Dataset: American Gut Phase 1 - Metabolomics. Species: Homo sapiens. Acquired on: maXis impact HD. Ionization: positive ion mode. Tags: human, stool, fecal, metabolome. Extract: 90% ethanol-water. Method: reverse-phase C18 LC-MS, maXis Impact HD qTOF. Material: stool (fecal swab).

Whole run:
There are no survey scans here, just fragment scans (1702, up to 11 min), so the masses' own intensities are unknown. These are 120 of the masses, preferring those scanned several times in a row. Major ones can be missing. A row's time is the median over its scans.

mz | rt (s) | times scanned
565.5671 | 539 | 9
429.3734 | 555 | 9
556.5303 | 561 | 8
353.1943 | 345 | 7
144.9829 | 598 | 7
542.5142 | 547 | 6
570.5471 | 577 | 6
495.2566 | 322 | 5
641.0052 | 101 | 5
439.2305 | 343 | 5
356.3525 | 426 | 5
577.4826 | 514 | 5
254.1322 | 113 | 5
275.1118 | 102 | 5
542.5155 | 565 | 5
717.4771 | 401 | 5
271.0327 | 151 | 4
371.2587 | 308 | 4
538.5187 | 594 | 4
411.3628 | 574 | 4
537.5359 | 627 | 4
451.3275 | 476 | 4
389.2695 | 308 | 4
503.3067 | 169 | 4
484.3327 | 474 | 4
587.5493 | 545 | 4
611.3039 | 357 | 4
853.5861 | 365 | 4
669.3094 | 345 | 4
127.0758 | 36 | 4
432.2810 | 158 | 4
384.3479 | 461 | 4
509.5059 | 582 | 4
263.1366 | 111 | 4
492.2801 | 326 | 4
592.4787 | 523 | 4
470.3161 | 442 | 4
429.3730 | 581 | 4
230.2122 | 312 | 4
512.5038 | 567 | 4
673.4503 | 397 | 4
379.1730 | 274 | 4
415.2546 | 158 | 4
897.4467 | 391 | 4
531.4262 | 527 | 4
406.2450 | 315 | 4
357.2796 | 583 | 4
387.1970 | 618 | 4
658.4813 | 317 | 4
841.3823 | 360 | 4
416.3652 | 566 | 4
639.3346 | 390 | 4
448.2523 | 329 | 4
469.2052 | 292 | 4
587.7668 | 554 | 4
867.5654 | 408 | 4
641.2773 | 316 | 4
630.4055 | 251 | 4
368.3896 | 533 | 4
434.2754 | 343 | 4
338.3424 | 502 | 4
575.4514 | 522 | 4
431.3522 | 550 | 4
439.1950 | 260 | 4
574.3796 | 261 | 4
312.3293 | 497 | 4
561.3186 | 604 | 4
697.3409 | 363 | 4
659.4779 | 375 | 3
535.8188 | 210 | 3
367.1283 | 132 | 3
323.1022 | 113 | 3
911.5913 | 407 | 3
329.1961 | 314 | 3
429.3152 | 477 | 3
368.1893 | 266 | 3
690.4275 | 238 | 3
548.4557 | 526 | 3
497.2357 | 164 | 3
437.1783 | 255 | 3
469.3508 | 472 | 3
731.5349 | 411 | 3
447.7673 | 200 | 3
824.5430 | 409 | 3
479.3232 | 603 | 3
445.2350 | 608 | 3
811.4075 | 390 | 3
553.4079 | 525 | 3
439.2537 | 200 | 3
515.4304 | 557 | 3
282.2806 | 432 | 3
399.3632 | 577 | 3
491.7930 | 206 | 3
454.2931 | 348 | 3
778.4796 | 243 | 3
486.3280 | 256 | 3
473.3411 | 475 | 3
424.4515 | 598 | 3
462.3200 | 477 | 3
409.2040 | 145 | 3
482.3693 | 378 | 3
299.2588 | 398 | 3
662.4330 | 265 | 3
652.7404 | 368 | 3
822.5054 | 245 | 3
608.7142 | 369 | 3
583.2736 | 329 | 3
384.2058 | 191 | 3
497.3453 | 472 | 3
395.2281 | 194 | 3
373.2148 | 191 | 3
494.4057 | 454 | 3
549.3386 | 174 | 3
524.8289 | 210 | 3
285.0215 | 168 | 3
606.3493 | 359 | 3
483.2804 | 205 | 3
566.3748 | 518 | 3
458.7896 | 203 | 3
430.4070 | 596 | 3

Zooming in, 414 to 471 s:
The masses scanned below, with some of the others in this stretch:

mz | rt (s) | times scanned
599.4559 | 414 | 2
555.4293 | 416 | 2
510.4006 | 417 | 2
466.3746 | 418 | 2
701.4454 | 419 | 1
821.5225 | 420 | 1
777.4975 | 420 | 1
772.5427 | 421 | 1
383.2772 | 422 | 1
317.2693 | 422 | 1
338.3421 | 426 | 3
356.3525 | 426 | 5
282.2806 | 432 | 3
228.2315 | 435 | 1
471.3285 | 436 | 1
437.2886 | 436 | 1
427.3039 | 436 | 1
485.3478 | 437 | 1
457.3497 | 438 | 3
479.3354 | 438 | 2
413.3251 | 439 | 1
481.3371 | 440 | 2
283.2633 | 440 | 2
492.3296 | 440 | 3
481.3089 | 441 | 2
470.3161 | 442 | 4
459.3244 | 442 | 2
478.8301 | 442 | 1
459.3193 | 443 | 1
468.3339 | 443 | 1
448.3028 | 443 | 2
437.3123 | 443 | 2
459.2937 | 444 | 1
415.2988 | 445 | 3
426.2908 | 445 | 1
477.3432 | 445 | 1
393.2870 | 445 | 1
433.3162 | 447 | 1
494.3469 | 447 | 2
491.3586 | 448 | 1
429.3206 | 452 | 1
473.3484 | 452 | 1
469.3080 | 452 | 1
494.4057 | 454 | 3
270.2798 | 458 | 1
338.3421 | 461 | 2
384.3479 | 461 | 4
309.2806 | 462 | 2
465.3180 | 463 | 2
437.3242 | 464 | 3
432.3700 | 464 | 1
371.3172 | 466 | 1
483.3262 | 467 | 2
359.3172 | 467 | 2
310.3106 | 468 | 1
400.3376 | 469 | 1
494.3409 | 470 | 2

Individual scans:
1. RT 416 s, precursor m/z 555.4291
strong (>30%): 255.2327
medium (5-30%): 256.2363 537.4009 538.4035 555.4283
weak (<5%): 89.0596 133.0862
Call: Best ion formula, uncertain: C29H61O9+. The selected precursor is its M+2 isotope peak.

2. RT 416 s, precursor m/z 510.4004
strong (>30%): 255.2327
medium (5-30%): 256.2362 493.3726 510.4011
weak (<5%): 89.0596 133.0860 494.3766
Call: Tentatively CCCCCCCCCCCCCC(=O)OCCOCCOCCOCCOCCOCCO or a related isomer (C26H52O8, [M+NH4]+). Class: Fatty Acyls.
Annotated peaks:
m/z 255.2327 C16H31O2+
m/z 493.3726 C26H53O8+
m/z 510.4011 C26H56NO8+ (precursor)

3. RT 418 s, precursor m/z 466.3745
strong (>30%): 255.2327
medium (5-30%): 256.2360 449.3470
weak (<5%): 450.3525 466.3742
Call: Tentatively CCCCCCCCCCCCCC(=O)OCCOCCOCCOCCOCCO or a related isomer (C24H48O7, [M+NH4]+). Class: Fatty Acyls.
Annotated peaks:
m/z 255.2327 C16H31O2+
m/z 449.3470 C24H49O7+
m/z 466.3742 C24H52NO7+ (precursor)

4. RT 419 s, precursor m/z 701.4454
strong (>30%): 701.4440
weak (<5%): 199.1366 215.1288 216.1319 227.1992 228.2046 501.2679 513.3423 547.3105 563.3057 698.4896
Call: Best ion formula, uncertain: C35H66NaO12+. Another ion of the same compound would help confirm this.

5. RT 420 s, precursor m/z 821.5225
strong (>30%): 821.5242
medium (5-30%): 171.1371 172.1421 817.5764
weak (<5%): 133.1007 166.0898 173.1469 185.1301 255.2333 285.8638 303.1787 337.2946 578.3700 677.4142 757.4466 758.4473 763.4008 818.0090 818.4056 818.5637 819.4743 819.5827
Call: The ion is C40H78NaO15+. Another ion of the same compound would help confirm this.

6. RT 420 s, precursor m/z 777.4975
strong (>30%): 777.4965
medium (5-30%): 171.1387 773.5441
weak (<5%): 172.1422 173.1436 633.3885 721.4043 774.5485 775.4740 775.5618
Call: Best ion formula, uncertain: C38H74NaO14+.

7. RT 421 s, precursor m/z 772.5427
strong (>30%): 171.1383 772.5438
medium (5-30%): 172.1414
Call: Tentatively CCCCCCCC(=O)OCCOCCOCCOCCOCCOCCOCCOCCOCCOCCOCCOC(=O)CCCCCCC or a related isomer (C38H74O14, [M+NH4]+). This scan alone may not settle the call.
Structure candidates for C38H74O14 [M+NH4]+, most likely first:
CCCCCCCC(=O)OCCOCCOCCOCCOCCOCCOCCOCCOCCOCCOCCOC(=O)CCCCCCC: 0.23
CCCCCCCCCC(=O)OCCOCCOCCOCCOCCOCCOCCOCCOCCOCCOCCOC(=O)CCCCC: 0.19
CCCCCCCC(=O)OCCOCCOCCOCCOCCOCCOCCOCCOCCOCCOCCOC(=O)C(CC)CCCC: 0.11
CCCCC(CC)C(=O)OCCOCCOCCOCCOCCOCCOCCOCCOCCOCCOCCOC(=O)C(CC)CCCC: 0.04
none of these: 0.43
Annotated peaks:
m/z 171.1383 C10H19O2+
m/z 772.5438 C38H78NO14+ (precursor)

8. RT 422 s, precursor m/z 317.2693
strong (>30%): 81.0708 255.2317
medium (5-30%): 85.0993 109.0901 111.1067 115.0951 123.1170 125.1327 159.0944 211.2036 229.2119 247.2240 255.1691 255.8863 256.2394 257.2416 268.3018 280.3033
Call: Tentatively 2-(2-hydroxyethoxy)ethyl tetradecanoate, CCCCCCCCCCCCCC(=O)OCCOCCO or a related isomer (C18H36O4, [M+H]+). Class: Fatty Acyls. This scan alone may not settle the call.
Annotated peaks:
m/z 123.1170 C9H15+
m/z 125.1327 C9H17+
m/z 255.2317 C16H31O2+

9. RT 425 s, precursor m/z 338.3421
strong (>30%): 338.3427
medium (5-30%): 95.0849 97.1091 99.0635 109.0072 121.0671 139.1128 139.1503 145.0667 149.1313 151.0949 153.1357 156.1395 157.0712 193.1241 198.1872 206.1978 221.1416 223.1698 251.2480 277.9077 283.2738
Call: The ion is C22H44NO+. This scan alone may not settle the call.

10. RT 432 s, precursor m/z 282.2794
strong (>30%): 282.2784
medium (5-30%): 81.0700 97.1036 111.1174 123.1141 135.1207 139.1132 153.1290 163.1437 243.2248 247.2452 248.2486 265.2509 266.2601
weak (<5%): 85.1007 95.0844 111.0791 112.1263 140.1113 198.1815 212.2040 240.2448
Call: The ion is C18H36NO+.

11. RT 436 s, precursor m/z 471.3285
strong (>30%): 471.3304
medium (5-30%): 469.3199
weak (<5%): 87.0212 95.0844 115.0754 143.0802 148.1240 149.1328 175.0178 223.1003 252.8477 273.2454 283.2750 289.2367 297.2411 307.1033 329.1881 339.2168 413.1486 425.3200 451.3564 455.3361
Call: Best ion formula, uncertain: C24H48NaO7+. Another ion of the same compound would help confirm this.

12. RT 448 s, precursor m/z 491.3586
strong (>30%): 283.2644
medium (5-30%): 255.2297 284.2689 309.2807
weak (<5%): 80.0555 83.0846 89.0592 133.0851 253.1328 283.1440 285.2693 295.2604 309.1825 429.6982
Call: Tentatively CCCCCCCCCCCCCCCC(=O)OCCOCCOCCOCCOCC(=O)O or a related isomer (C26H50O8, [M+H]+). This scan alone may not settle the call.
Annotated peaks:
m/z 283.2644 C18H35O2+

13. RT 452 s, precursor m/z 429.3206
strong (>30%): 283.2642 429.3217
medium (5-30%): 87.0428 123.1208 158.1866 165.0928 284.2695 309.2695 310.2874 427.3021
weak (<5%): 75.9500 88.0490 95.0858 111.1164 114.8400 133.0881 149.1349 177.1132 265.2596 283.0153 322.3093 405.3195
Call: Best ion formula, uncertain: C24H45O6+.
Annotated peaks:
m/z 283.2642 C18H35O2+
m/z 429.3217 C24H45O6+ (precursor)

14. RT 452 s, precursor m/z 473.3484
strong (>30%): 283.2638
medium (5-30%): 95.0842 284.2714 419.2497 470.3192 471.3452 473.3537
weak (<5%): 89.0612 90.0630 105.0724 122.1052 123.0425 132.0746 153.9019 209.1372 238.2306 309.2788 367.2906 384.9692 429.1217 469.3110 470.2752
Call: Best ion formula, uncertain: C26H49O7+. Another ion of the same compound would help confirm this.
Annotated peaks:
m/z 283.2638 C18H35O2+
m/z 309.2788 C20H37O2+

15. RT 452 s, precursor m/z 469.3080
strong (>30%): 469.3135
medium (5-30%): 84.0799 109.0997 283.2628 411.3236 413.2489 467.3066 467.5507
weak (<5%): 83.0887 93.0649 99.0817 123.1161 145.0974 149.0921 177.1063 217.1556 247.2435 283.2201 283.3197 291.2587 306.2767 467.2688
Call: Fragments with one fitting formula: 123.1161 C9H15+, 84.0799 C5H10N+. Often a marker: 84.0799 (lysine or pipecolate immonium); isomers are possible.

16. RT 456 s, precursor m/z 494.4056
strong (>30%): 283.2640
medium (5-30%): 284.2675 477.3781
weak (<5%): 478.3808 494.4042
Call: The ion is C26H56NO7+. Much of the strong signal is not assigned to this ion.

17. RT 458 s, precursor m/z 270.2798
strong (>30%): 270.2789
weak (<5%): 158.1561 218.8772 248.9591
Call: Best ion formula, uncertain: C17H36NO+. This scan alone may not settle the call.

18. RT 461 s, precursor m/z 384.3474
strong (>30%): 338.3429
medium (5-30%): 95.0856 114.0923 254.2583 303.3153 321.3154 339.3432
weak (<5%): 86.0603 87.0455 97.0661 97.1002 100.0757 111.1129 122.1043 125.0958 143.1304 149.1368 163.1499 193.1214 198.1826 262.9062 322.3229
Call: Ion C23H46NO3+, likely [M+H]+ of C23H45NO3; structure open. Class: Carboxylic acids and derivatives.
Annotated peaks:
m/z 86.0603 C4H8NO+
m/z 95.0856 C7H11+
m/z 100.0757 C5H10NO+
m/z 125.0958 C8H13O+
m/z 321.3154 C22H41O+
m/z 338.3429 C22H44NO+

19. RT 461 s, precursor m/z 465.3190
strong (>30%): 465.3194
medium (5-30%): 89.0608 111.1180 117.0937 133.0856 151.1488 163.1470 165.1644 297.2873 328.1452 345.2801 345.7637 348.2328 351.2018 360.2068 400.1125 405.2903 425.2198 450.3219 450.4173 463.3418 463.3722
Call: Best ion formula, uncertain: C27H45O6+. This scan alone may not settle the call.

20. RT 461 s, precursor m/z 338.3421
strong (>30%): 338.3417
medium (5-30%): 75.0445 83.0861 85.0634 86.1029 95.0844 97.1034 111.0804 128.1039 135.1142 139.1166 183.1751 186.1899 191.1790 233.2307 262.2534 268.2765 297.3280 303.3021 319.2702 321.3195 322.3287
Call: The ion is C22H44NO+.

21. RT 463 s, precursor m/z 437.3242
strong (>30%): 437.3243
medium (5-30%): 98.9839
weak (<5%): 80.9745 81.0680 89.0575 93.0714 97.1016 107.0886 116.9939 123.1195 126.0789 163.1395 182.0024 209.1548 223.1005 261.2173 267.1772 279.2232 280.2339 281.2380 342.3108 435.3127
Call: Best ion formula, uncertain: C24H46NaO5+. Another ion of the same compound would help confirm this.
Annotated peaks:
m/z 97.1016 C7H13+
m/z 261.2173 C16H30NaO+
m/z 437.3243 C24H46NaO5+ (precursor)

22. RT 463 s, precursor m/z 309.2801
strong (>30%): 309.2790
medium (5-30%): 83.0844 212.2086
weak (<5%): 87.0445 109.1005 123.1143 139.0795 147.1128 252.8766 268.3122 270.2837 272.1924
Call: The ion is C20H37O2+. This scan alone may not settle the call.

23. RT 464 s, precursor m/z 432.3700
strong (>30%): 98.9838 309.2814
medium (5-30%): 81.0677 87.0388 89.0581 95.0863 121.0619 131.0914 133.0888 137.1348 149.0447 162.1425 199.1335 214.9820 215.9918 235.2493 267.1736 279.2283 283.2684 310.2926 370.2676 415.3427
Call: Best ion formula, uncertain: C24H50NO5+. This scan alone may not settle the call. Much of the strong signal is not assigned to this ion.

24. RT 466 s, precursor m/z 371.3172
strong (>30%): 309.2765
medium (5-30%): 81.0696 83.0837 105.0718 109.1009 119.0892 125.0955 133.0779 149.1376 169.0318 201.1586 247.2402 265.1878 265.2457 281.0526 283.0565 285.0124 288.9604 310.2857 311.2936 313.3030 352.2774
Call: The ion is C22H43O4+. This scan alone may not settle the call.
Annotated peaks:
m/z 81.0696 C6H9+
m/z 109.1009 C8H13+
m/z 125.0955 C8H13O+
m/z 309.2765 C20H37O2+
m/z 311.2936 C20H39O2+

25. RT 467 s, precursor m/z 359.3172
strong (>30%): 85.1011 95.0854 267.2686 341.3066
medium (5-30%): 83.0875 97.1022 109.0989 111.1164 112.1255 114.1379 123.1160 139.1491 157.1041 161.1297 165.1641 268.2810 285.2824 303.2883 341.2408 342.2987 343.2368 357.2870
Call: The ion is C21H43O4+. This scan alone may not settle the call.
Annotated peaks:
m/z 85.1011 C6H13+
m/z 95.0854 C7H11+
m/z 111.1164 C8H15+
m/z 123.1160 C9H15+
m/z 165.1641 C12H21+
m/z 267.2686 C18H35O+
m/z 303.2883 C18H39O3+

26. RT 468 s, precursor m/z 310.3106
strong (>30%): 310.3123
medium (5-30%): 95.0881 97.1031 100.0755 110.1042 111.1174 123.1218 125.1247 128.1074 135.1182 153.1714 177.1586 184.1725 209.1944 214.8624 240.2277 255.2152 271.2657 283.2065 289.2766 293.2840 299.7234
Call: Losses from the precursor: NH3 to 293.2840. Candidate ion formulas, none certain: C20H40NO+ 0.50. If right, neutral C20H39NO, [M+H]+. If C20H40NO+: fragment formulas: 293.2840 C20H37O+, 128.1074 C7H14NO+, 111.1174 C8H15+, 100.0755 C5H10NO+.

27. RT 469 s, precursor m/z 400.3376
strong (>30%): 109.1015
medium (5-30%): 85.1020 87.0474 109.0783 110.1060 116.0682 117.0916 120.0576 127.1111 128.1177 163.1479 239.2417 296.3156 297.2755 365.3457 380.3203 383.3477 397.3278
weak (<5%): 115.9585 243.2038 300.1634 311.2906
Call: Fragments with one fitting formula: 163.1479 C12H19+, 128.1177 C6H14N3+, 117.0916 C6H13O2+, 109.1015 C8H13+, 85.1020 C6H13+.

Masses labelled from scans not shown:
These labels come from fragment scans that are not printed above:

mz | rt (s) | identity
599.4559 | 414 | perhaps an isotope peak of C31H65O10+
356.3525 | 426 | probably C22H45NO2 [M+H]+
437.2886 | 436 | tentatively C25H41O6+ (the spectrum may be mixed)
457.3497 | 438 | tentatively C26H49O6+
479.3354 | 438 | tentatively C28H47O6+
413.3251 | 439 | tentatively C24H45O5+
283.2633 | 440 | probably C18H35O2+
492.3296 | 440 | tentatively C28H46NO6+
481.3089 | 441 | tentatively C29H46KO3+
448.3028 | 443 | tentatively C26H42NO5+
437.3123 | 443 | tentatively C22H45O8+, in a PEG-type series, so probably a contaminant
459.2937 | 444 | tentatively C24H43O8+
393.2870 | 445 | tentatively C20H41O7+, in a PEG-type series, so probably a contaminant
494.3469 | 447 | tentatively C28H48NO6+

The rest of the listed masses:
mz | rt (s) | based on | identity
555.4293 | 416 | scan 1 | perhaps an isotope peak of C29H61O9+
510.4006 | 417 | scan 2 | tentatively CCCCCCCCCCCCCC(=O)OCCOCCOCCOCCOCCOCCO or an isomer, C26H52O8 [M+NH4]+, usually a lab contaminant
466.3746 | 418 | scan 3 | tentatively CCCCCCCCCCCCCC(=O)OCCOCCOCCOCCOCCO or an isomer, C24H48O7 [M+NH4]+, usually a lab contaminant
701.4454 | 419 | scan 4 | tentatively C35H66NaO12+
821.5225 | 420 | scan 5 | probably C40H78NaO15+
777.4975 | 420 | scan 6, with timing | probably [M+Na]+ of the molecule that gives 772.5427 (C38H74O14), usually a lab contaminant
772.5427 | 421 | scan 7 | tentatively CCCCCCCC(=O)OCCOCCOCCOCCOCCOCCOCCOCCOCCOCCOCCOC(=O)CCCCCCC or an isomer, C38H74O14 [M+NH4]+, usually a lab contaminant
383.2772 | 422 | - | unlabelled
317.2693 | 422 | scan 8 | tentatively 2-(2-hydroxyethoxy)ethyl tetradecanoate or an isomer, C18H36O4 [M+H]+, usually a lab contaminant
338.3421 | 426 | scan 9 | probably C22H44NO+
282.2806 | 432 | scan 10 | probably C18H36NO+
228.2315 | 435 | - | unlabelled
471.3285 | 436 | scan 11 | tentatively C24H48NaO7+
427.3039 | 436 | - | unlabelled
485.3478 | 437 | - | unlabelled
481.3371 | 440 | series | likely an ethoxylated polymer, in a series 44.026 Da apart in neutral mass
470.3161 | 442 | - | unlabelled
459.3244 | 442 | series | likely an ethoxylated polymer, in a series 44.026 Da apart in neutral mass
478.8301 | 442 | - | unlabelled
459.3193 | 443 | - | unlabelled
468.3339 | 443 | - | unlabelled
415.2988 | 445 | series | likely an ethoxylated polymer, in a series 44.026 Da apart in neutral mass
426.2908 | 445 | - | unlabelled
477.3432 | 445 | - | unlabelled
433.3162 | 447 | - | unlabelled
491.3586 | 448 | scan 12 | tentatively CCCCCCCCCCCCCCCC(=O)OCCOCCOCCOCCOCC(=O)O or an isomer, C26H50O8 [M+H]+, usually a lab contaminant
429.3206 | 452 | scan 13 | tentatively C24H45O6+
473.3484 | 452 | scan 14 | tentatively C26H49O7+
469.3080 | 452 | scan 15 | unlabelled
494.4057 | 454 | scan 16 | probably C26H56NO7+ (the spectrum may be mixed)
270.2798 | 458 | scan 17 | tentatively C17H36NO+
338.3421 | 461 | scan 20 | probably C22H44NO+
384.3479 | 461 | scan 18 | probably C23H45NO3 [M+H]+
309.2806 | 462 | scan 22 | probably C20H37O2+
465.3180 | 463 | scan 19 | tentatively C27H45O6+
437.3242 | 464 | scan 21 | tentatively C24H46NaO5+
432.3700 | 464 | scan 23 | tentatively C24H50NO5+ (the spectrum may be mixed)
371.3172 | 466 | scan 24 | probably C22H43O4+
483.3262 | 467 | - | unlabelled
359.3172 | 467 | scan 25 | probably C21H43O4+
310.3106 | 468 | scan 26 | unlabelled
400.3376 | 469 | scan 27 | unlabelled
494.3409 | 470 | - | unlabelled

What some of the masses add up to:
- At 421 s, 2 masses probably come from one molecule, tentatively CCCCCCCC(=O)OCCOCCOCCOCCOCCOCCOCCOCCOCCOCCOCCOC(=O)CCCCCCC or an isomer (C38H74O14), usually a lab contaminant: 772.5427 [M+NH4]+ and 777.4975 [M+Na]+.